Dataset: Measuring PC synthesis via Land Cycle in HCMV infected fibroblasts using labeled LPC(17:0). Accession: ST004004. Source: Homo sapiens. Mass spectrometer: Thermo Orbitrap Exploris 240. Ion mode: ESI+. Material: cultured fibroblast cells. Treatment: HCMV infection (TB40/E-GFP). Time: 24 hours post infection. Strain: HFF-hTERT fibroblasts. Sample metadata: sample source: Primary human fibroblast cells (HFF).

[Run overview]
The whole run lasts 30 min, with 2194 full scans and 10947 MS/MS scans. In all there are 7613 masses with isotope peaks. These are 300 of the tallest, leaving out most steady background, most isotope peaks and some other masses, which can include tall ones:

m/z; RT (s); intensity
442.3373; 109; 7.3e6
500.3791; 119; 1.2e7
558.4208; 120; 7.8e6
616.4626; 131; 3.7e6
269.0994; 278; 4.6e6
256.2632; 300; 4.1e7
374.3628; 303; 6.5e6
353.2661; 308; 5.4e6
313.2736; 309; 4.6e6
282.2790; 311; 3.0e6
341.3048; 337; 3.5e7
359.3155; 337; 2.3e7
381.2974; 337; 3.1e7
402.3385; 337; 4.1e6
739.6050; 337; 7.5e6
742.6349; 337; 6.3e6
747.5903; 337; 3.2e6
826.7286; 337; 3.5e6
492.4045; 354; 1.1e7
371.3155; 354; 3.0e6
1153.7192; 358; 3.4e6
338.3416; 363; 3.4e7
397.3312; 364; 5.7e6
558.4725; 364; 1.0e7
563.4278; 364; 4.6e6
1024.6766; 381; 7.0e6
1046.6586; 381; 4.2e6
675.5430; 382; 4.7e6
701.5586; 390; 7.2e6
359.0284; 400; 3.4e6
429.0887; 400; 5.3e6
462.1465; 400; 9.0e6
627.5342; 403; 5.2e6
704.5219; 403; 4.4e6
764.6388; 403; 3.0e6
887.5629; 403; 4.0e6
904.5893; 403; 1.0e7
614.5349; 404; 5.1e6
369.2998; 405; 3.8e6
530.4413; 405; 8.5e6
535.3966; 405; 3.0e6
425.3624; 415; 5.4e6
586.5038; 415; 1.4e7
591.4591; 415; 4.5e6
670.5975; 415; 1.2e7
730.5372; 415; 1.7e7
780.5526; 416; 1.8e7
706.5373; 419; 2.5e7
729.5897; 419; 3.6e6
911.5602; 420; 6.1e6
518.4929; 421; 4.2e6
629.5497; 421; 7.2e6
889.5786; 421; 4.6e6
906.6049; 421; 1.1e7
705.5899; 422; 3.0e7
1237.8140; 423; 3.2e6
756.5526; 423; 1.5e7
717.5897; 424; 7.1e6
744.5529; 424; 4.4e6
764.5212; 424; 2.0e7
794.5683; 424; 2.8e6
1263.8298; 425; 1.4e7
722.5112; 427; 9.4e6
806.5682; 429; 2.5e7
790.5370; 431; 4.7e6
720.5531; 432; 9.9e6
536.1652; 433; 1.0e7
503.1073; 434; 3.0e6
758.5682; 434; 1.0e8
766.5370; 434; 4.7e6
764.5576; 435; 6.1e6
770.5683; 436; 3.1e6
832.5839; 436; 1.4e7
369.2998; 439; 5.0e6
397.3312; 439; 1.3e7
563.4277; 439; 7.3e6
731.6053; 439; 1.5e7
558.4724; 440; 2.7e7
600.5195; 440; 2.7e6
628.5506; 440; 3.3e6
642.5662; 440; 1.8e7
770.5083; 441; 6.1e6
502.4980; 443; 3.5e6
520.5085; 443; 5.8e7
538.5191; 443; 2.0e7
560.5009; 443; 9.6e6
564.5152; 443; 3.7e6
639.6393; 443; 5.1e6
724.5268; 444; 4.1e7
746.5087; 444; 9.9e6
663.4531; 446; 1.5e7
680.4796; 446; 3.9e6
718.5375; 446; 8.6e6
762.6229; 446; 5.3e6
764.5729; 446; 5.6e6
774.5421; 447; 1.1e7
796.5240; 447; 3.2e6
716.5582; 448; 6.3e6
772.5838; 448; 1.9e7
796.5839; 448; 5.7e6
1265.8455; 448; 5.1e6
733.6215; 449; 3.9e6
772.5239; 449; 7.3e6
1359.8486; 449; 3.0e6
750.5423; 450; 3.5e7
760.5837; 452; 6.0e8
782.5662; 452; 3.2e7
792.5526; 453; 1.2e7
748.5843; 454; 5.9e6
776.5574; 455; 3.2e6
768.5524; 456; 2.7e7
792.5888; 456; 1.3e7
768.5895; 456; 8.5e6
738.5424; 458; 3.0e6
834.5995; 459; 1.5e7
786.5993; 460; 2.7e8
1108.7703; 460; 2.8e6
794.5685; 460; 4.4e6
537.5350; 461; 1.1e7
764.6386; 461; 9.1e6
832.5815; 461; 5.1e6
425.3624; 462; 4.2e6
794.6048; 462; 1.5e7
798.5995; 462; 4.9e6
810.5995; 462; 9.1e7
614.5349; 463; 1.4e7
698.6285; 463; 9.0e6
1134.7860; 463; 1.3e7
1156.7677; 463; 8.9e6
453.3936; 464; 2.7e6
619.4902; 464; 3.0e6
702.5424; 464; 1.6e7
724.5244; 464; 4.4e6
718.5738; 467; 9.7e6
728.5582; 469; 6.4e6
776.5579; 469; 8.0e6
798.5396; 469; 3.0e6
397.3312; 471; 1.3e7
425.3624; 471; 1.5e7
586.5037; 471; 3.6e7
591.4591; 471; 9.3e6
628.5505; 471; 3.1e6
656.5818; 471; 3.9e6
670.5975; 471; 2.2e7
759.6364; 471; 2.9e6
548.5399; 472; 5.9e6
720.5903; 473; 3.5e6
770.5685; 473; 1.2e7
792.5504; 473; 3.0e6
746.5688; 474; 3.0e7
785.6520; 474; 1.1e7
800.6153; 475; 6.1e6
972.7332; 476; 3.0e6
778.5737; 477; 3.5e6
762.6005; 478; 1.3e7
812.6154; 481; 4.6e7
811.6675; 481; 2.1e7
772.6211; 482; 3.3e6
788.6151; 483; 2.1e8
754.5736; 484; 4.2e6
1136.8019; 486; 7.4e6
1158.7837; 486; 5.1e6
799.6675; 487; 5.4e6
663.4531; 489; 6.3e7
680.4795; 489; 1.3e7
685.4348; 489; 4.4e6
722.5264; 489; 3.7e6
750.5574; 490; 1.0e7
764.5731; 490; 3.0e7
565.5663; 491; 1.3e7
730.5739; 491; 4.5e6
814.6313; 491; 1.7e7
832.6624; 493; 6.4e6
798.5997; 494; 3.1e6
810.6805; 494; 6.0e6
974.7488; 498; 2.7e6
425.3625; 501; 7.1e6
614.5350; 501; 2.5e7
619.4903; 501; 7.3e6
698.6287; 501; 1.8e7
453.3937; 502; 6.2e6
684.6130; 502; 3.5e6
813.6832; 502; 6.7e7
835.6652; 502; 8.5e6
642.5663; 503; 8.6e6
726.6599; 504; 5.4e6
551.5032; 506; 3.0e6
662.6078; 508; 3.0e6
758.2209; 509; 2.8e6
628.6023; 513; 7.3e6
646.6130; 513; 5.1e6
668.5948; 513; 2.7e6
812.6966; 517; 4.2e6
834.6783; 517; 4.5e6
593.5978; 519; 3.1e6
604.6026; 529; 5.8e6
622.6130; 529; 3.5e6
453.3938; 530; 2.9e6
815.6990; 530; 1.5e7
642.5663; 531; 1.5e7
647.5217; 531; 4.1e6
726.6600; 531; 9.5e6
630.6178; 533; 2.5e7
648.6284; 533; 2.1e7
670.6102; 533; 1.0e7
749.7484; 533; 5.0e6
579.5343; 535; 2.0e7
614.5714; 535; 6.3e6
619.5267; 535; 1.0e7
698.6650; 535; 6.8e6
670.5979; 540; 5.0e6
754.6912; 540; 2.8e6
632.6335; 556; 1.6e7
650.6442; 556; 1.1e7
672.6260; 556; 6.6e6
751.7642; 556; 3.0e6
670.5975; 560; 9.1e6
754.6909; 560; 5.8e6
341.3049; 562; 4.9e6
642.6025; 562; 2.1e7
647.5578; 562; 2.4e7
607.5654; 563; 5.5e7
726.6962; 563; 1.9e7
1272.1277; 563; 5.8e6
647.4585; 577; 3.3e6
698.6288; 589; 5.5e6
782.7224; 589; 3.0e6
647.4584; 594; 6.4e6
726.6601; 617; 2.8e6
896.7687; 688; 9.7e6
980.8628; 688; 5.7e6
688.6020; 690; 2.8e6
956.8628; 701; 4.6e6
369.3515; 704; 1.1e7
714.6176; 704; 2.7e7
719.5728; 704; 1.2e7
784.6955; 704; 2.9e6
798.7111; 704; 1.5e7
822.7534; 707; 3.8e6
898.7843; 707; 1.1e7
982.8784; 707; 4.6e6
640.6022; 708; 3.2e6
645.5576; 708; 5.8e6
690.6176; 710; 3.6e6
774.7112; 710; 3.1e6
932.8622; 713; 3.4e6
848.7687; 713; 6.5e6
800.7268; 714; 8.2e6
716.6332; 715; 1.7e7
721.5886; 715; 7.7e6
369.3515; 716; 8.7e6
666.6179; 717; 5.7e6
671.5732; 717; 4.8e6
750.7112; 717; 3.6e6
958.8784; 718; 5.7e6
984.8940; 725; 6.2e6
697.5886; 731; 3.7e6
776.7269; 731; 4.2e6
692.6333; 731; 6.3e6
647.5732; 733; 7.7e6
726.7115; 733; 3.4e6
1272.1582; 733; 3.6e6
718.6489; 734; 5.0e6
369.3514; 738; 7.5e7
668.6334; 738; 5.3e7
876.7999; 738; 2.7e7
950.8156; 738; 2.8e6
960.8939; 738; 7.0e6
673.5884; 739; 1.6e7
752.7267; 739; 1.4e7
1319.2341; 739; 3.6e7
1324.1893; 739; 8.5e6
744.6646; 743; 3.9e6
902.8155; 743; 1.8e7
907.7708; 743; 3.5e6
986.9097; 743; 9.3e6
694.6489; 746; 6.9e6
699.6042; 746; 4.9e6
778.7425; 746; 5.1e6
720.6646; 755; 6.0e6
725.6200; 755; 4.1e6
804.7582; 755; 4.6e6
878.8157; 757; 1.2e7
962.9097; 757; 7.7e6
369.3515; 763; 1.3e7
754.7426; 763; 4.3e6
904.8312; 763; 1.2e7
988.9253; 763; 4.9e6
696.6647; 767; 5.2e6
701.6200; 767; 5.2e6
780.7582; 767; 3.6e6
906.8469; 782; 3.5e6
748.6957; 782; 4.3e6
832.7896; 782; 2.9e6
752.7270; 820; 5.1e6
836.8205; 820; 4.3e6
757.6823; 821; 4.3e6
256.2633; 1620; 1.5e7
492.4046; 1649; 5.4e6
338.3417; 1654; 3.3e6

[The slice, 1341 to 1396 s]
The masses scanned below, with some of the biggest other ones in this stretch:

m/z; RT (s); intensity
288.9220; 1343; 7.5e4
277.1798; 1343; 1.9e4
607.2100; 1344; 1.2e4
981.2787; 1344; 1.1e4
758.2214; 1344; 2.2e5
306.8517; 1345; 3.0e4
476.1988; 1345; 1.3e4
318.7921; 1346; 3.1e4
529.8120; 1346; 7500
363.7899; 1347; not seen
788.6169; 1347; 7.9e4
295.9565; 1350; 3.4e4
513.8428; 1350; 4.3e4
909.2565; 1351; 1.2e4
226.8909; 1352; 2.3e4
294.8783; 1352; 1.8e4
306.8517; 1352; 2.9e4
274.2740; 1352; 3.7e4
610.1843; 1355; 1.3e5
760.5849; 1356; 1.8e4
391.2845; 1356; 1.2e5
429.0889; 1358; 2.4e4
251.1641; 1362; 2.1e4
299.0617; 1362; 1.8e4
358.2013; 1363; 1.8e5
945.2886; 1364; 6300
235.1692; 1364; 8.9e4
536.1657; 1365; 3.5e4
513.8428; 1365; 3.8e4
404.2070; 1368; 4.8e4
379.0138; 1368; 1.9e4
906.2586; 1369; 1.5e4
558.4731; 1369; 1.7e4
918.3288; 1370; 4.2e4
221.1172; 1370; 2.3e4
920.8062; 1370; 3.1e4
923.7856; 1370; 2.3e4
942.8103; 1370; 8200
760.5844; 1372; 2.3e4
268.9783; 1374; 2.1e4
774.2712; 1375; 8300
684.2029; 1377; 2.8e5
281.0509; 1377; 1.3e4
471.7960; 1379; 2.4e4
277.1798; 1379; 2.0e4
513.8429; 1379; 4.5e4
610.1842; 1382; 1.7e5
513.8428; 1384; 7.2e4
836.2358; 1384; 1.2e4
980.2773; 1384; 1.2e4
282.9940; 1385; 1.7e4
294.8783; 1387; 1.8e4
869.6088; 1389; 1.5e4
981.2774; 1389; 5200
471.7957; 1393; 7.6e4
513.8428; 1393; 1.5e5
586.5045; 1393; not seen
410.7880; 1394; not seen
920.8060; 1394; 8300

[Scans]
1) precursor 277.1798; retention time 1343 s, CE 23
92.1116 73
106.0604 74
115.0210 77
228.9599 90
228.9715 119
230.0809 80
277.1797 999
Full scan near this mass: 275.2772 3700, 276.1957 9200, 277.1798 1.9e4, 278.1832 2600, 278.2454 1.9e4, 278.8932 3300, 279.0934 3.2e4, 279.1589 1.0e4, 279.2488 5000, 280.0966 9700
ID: Tentative composition C17H25O3+. This scan alone may not settle the call.

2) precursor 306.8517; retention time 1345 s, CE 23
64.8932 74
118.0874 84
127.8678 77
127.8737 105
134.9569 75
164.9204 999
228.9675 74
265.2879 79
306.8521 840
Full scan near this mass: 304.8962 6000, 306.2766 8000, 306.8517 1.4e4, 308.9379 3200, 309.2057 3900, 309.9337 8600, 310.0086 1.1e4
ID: Reads as inorganic or metal-containing ion.

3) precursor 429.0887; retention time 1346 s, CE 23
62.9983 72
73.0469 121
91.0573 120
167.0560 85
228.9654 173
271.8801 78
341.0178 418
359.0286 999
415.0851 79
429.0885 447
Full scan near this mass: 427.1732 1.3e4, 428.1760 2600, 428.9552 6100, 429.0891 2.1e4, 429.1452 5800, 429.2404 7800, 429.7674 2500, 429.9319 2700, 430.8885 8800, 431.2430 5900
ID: Reads as siloxane background ion. The spectrum may be mixed.

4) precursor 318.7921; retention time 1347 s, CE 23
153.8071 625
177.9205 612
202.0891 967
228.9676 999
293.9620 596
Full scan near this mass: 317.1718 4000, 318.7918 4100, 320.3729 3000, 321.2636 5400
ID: Reads as inorganic or metal-containing ion.

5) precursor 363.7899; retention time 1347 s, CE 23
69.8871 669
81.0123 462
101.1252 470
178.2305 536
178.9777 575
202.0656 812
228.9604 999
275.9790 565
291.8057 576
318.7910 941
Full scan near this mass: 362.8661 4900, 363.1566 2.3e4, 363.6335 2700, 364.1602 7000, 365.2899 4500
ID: Reads as inorganic or metal-containing ion.

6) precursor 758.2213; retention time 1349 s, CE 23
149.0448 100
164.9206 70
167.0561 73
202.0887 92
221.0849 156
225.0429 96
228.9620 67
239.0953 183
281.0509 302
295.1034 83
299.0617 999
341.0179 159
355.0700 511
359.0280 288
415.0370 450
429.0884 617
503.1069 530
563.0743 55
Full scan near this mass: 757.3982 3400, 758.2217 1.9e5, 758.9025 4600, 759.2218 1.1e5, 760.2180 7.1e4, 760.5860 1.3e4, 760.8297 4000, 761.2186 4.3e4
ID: No formula scored well. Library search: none.

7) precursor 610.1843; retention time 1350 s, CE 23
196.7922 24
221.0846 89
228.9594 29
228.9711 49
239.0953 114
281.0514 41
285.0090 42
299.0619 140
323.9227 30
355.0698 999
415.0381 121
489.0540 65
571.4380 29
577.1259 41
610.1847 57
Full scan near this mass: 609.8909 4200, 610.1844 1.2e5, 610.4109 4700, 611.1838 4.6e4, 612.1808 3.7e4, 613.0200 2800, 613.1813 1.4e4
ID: Reads as siloxane background ion.

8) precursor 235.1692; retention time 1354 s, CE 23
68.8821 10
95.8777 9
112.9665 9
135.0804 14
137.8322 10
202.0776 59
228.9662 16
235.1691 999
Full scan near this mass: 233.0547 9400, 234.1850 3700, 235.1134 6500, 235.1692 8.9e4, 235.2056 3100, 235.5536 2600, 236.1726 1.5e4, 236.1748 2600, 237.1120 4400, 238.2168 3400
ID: Tentative composition C15H23O2+.

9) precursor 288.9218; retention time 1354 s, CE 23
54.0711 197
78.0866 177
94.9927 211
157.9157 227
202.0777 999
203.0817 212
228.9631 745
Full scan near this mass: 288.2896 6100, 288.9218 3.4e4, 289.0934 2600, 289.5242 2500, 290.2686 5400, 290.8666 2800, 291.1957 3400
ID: Reads as inorganic or metal-containing ion. This scan alone may not settle the call.

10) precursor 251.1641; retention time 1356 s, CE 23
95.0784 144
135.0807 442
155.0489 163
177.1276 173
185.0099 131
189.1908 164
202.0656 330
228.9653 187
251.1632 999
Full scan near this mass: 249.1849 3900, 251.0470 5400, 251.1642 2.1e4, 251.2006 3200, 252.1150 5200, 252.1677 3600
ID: Tentative composition C15H23O3+.

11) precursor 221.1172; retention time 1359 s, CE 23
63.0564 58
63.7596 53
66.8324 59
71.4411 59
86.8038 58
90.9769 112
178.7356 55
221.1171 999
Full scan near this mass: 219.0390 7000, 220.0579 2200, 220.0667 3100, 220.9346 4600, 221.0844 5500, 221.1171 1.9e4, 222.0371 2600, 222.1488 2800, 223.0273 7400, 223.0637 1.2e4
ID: Tentative composition C13H17O3+. Possibly formed in the source.

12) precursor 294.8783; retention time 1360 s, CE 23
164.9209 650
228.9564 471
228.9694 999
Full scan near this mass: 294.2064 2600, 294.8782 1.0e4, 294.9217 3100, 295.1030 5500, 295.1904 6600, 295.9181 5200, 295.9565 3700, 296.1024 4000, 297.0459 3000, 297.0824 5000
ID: Reads as inorganic or metal-containing ion. The spectrum may be mixed.

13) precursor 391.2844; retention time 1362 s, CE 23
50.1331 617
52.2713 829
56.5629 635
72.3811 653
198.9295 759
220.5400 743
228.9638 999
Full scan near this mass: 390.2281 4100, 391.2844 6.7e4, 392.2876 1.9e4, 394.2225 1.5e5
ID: Tentative composition C24H39O4+. This scan alone may not settle the call. Much of the strong signal is not assigned to this ion.

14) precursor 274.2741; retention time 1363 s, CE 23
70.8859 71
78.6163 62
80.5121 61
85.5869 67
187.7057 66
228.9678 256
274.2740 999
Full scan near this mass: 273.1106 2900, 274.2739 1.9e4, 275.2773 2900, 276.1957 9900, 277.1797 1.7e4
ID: Tentative composition C16H36NO2+. This scan alone may not settle the call.

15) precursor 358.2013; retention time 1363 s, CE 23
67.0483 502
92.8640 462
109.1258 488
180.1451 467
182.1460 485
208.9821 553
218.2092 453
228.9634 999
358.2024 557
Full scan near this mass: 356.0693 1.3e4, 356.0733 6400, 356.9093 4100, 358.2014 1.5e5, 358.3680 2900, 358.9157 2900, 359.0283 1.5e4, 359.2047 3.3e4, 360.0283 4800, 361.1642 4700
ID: Tentative composition C21H28NO4+. This scan alone may not settle the call. Much of the strong signal is not assigned to this ion.

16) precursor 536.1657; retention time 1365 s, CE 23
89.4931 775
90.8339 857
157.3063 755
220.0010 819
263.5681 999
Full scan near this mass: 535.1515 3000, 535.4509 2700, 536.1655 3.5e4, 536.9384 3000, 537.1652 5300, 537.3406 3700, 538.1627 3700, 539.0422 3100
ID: Reads as siloxane background ion. This scan alone may not settle the call.

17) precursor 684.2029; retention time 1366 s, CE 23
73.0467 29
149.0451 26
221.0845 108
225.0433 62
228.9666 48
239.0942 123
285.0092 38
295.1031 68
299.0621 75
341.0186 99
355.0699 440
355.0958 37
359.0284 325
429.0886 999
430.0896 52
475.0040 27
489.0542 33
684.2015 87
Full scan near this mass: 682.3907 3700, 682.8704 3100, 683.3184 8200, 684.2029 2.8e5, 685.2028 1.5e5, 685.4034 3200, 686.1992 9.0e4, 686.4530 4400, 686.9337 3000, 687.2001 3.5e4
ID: Reads as siloxane background ion.

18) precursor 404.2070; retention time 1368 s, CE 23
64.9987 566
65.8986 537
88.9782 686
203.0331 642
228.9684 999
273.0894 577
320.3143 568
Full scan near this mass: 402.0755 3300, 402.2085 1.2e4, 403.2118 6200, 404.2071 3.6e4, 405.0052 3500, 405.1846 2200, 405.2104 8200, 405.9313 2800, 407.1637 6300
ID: Tentative composition C22H30NO6+. This scan alone may not settle the call. Much of the strong signal is not assigned to this ion.

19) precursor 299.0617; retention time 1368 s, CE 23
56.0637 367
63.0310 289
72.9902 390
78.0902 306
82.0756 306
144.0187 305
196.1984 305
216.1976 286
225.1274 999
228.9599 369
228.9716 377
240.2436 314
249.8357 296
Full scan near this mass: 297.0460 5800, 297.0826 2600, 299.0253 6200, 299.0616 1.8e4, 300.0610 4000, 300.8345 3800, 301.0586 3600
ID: Tentative composition C20H12OP+. Possibly formed in the source. Much of the strong signal is not assigned to this ion.

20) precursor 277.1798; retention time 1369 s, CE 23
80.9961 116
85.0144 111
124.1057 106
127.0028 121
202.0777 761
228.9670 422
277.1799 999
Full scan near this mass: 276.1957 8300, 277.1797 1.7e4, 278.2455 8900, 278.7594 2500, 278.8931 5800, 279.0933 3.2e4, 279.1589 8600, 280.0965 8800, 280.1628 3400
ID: Tentative composition C17H25O3+. This scan alone may not settle the call. Much of the strong signal is not assigned to this ion.

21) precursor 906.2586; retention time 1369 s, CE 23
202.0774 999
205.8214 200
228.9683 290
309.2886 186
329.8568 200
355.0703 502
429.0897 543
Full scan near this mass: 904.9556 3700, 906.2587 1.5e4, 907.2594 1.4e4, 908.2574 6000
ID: Reads as siloxane background ion. This scan alone may not settle the call.

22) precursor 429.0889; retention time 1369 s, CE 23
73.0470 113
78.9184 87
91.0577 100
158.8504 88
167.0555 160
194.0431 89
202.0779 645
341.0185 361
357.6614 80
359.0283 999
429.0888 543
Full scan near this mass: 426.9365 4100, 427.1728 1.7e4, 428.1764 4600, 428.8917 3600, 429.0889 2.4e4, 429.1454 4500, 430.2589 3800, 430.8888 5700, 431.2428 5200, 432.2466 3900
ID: Reads as siloxane background ion.

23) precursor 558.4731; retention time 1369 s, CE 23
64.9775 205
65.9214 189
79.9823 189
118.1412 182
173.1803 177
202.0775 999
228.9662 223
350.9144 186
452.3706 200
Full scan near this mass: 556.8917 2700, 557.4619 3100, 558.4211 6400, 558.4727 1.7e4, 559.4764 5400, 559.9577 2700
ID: Tentative composition C32H64NO6+. This scan alone may not settle the call. Much of the strong signal is not assigned to this ion.

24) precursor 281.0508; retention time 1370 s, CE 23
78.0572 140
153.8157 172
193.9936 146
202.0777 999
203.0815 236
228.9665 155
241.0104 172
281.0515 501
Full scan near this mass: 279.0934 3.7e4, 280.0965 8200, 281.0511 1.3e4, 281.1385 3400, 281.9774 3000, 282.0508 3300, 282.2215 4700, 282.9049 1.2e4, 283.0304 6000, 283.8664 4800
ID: Tentative composition C20H10P+. Possibly formed in the source.

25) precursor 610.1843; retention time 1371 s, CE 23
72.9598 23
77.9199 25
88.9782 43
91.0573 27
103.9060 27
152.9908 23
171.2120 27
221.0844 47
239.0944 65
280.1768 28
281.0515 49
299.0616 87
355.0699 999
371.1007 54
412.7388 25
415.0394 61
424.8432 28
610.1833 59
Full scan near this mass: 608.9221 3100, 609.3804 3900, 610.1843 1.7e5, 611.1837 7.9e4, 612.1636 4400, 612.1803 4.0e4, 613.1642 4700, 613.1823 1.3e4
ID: Reads as siloxane background ion.

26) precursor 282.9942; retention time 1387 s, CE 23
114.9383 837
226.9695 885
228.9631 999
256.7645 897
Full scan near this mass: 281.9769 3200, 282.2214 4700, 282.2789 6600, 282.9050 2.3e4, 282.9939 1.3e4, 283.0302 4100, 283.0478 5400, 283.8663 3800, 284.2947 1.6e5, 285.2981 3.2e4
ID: Reads as inorganic or metal-containing ion. The spectrum may be mixed.

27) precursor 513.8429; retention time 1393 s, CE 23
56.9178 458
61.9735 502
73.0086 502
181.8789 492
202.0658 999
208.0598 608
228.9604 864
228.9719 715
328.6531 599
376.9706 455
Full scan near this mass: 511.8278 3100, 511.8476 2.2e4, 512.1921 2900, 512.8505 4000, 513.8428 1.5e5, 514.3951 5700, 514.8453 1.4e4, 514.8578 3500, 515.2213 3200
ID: Reads as inorganic or metal-containing ion.

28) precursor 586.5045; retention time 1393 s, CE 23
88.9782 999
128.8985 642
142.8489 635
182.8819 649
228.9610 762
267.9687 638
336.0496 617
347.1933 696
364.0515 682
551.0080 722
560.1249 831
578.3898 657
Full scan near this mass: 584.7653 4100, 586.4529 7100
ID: Tentative composition C34H68NO6+. This scan alone may not settle the call. Much of the strong signal is not assigned to this ion.

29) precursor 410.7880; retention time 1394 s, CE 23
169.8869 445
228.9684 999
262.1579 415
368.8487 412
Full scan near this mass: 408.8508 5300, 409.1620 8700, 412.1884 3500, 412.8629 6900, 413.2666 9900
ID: Reads as inorganic or metal-containing ion.

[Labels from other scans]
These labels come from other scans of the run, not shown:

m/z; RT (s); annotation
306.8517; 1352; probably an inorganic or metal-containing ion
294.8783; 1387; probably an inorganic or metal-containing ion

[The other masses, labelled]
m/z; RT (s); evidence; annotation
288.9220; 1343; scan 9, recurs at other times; probably an inorganic or metal-containing ion (perhaps background, or a peak's tail)
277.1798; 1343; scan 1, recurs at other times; tentatively C17H25O3+ (perhaps background, or a peak's tail)
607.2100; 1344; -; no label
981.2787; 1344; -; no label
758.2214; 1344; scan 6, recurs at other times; no label (perhaps background, or a peak's tail)
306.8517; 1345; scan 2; probably an inorganic or metal-containing ion
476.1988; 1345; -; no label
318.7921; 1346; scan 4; probably an inorganic or metal-containing ion
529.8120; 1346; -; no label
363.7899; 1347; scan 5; probably an inorganic or metal-containing ion (not in the survey scan, so doubtful)
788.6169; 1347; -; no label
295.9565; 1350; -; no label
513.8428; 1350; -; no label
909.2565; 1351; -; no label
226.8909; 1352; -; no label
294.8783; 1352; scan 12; probably an inorganic or metal-containing ion
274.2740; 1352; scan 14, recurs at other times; tentatively C16H36NO2+ (perhaps background, or a peak's tail)
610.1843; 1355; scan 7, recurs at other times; probably a siloxane background ion (perhaps background, or a peak's tail)
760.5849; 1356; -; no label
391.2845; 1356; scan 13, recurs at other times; tentatively C24H39O4+ (the spectrum may be mixed) (perhaps background, or a peak's tail)
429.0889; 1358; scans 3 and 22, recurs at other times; probably a siloxane background ion (perhaps background, or a peak's tail)
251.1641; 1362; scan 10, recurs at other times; tentatively C15H23O3+ (perhaps background, or a peak's tail)
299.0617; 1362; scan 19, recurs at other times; tentatively C20H12OP+ (the spectrum may be mixed) (perhaps background, or a peak's tail)
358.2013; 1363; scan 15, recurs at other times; tentatively C21H28NO4+ (the spectrum may be mixed) (perhaps background, or a peak's tail)
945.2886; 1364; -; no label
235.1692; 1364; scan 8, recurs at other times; tentatively C15H23O2+ (perhaps background, or a peak's tail)
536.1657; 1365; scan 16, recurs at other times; probably a siloxane background ion (perhaps background, or a peak's tail)
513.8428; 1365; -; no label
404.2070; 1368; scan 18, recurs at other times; tentatively C22H30NO6+ (the spectrum may be mixed) (perhaps background, or a peak's tail)
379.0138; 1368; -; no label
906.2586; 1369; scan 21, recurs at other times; probably a siloxane background ion (perhaps background, or a peak's tail)
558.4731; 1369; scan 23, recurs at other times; tentatively C32H64NO6+ (the spectrum may be mixed) (perhaps background, or a peak's tail)
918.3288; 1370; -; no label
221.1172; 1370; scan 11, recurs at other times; tentatively C13H17O3+ (perhaps background, or a peak's tail)
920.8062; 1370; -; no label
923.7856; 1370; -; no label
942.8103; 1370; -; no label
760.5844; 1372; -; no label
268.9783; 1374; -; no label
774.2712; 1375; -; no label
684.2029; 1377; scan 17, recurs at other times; probably a siloxane background ion (perhaps background, or a peak's tail)
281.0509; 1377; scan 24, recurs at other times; tentatively C20H10P+ (perhaps background, or a peak's tail)
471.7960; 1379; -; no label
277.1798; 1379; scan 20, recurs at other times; tentatively C17H25O3+ (the spectrum may be mixed) (perhaps background, or a peak's tail)
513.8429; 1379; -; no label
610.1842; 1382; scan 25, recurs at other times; probably a siloxane background ion (perhaps background, or a peak's tail)
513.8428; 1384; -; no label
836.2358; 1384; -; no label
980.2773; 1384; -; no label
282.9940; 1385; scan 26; probably an inorganic or metal-containing ion
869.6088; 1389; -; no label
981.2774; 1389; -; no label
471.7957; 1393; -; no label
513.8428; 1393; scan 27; probably an inorganic or metal-containing ion
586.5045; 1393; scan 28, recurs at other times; tentatively C34H68NO6+ (the spectrum may be mixed) (not in the survey scan, so doubtful) (perhaps background, or a peak's tail)
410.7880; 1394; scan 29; probably an inorganic or metal-containing ion (not in the survey scan, so doubtful)
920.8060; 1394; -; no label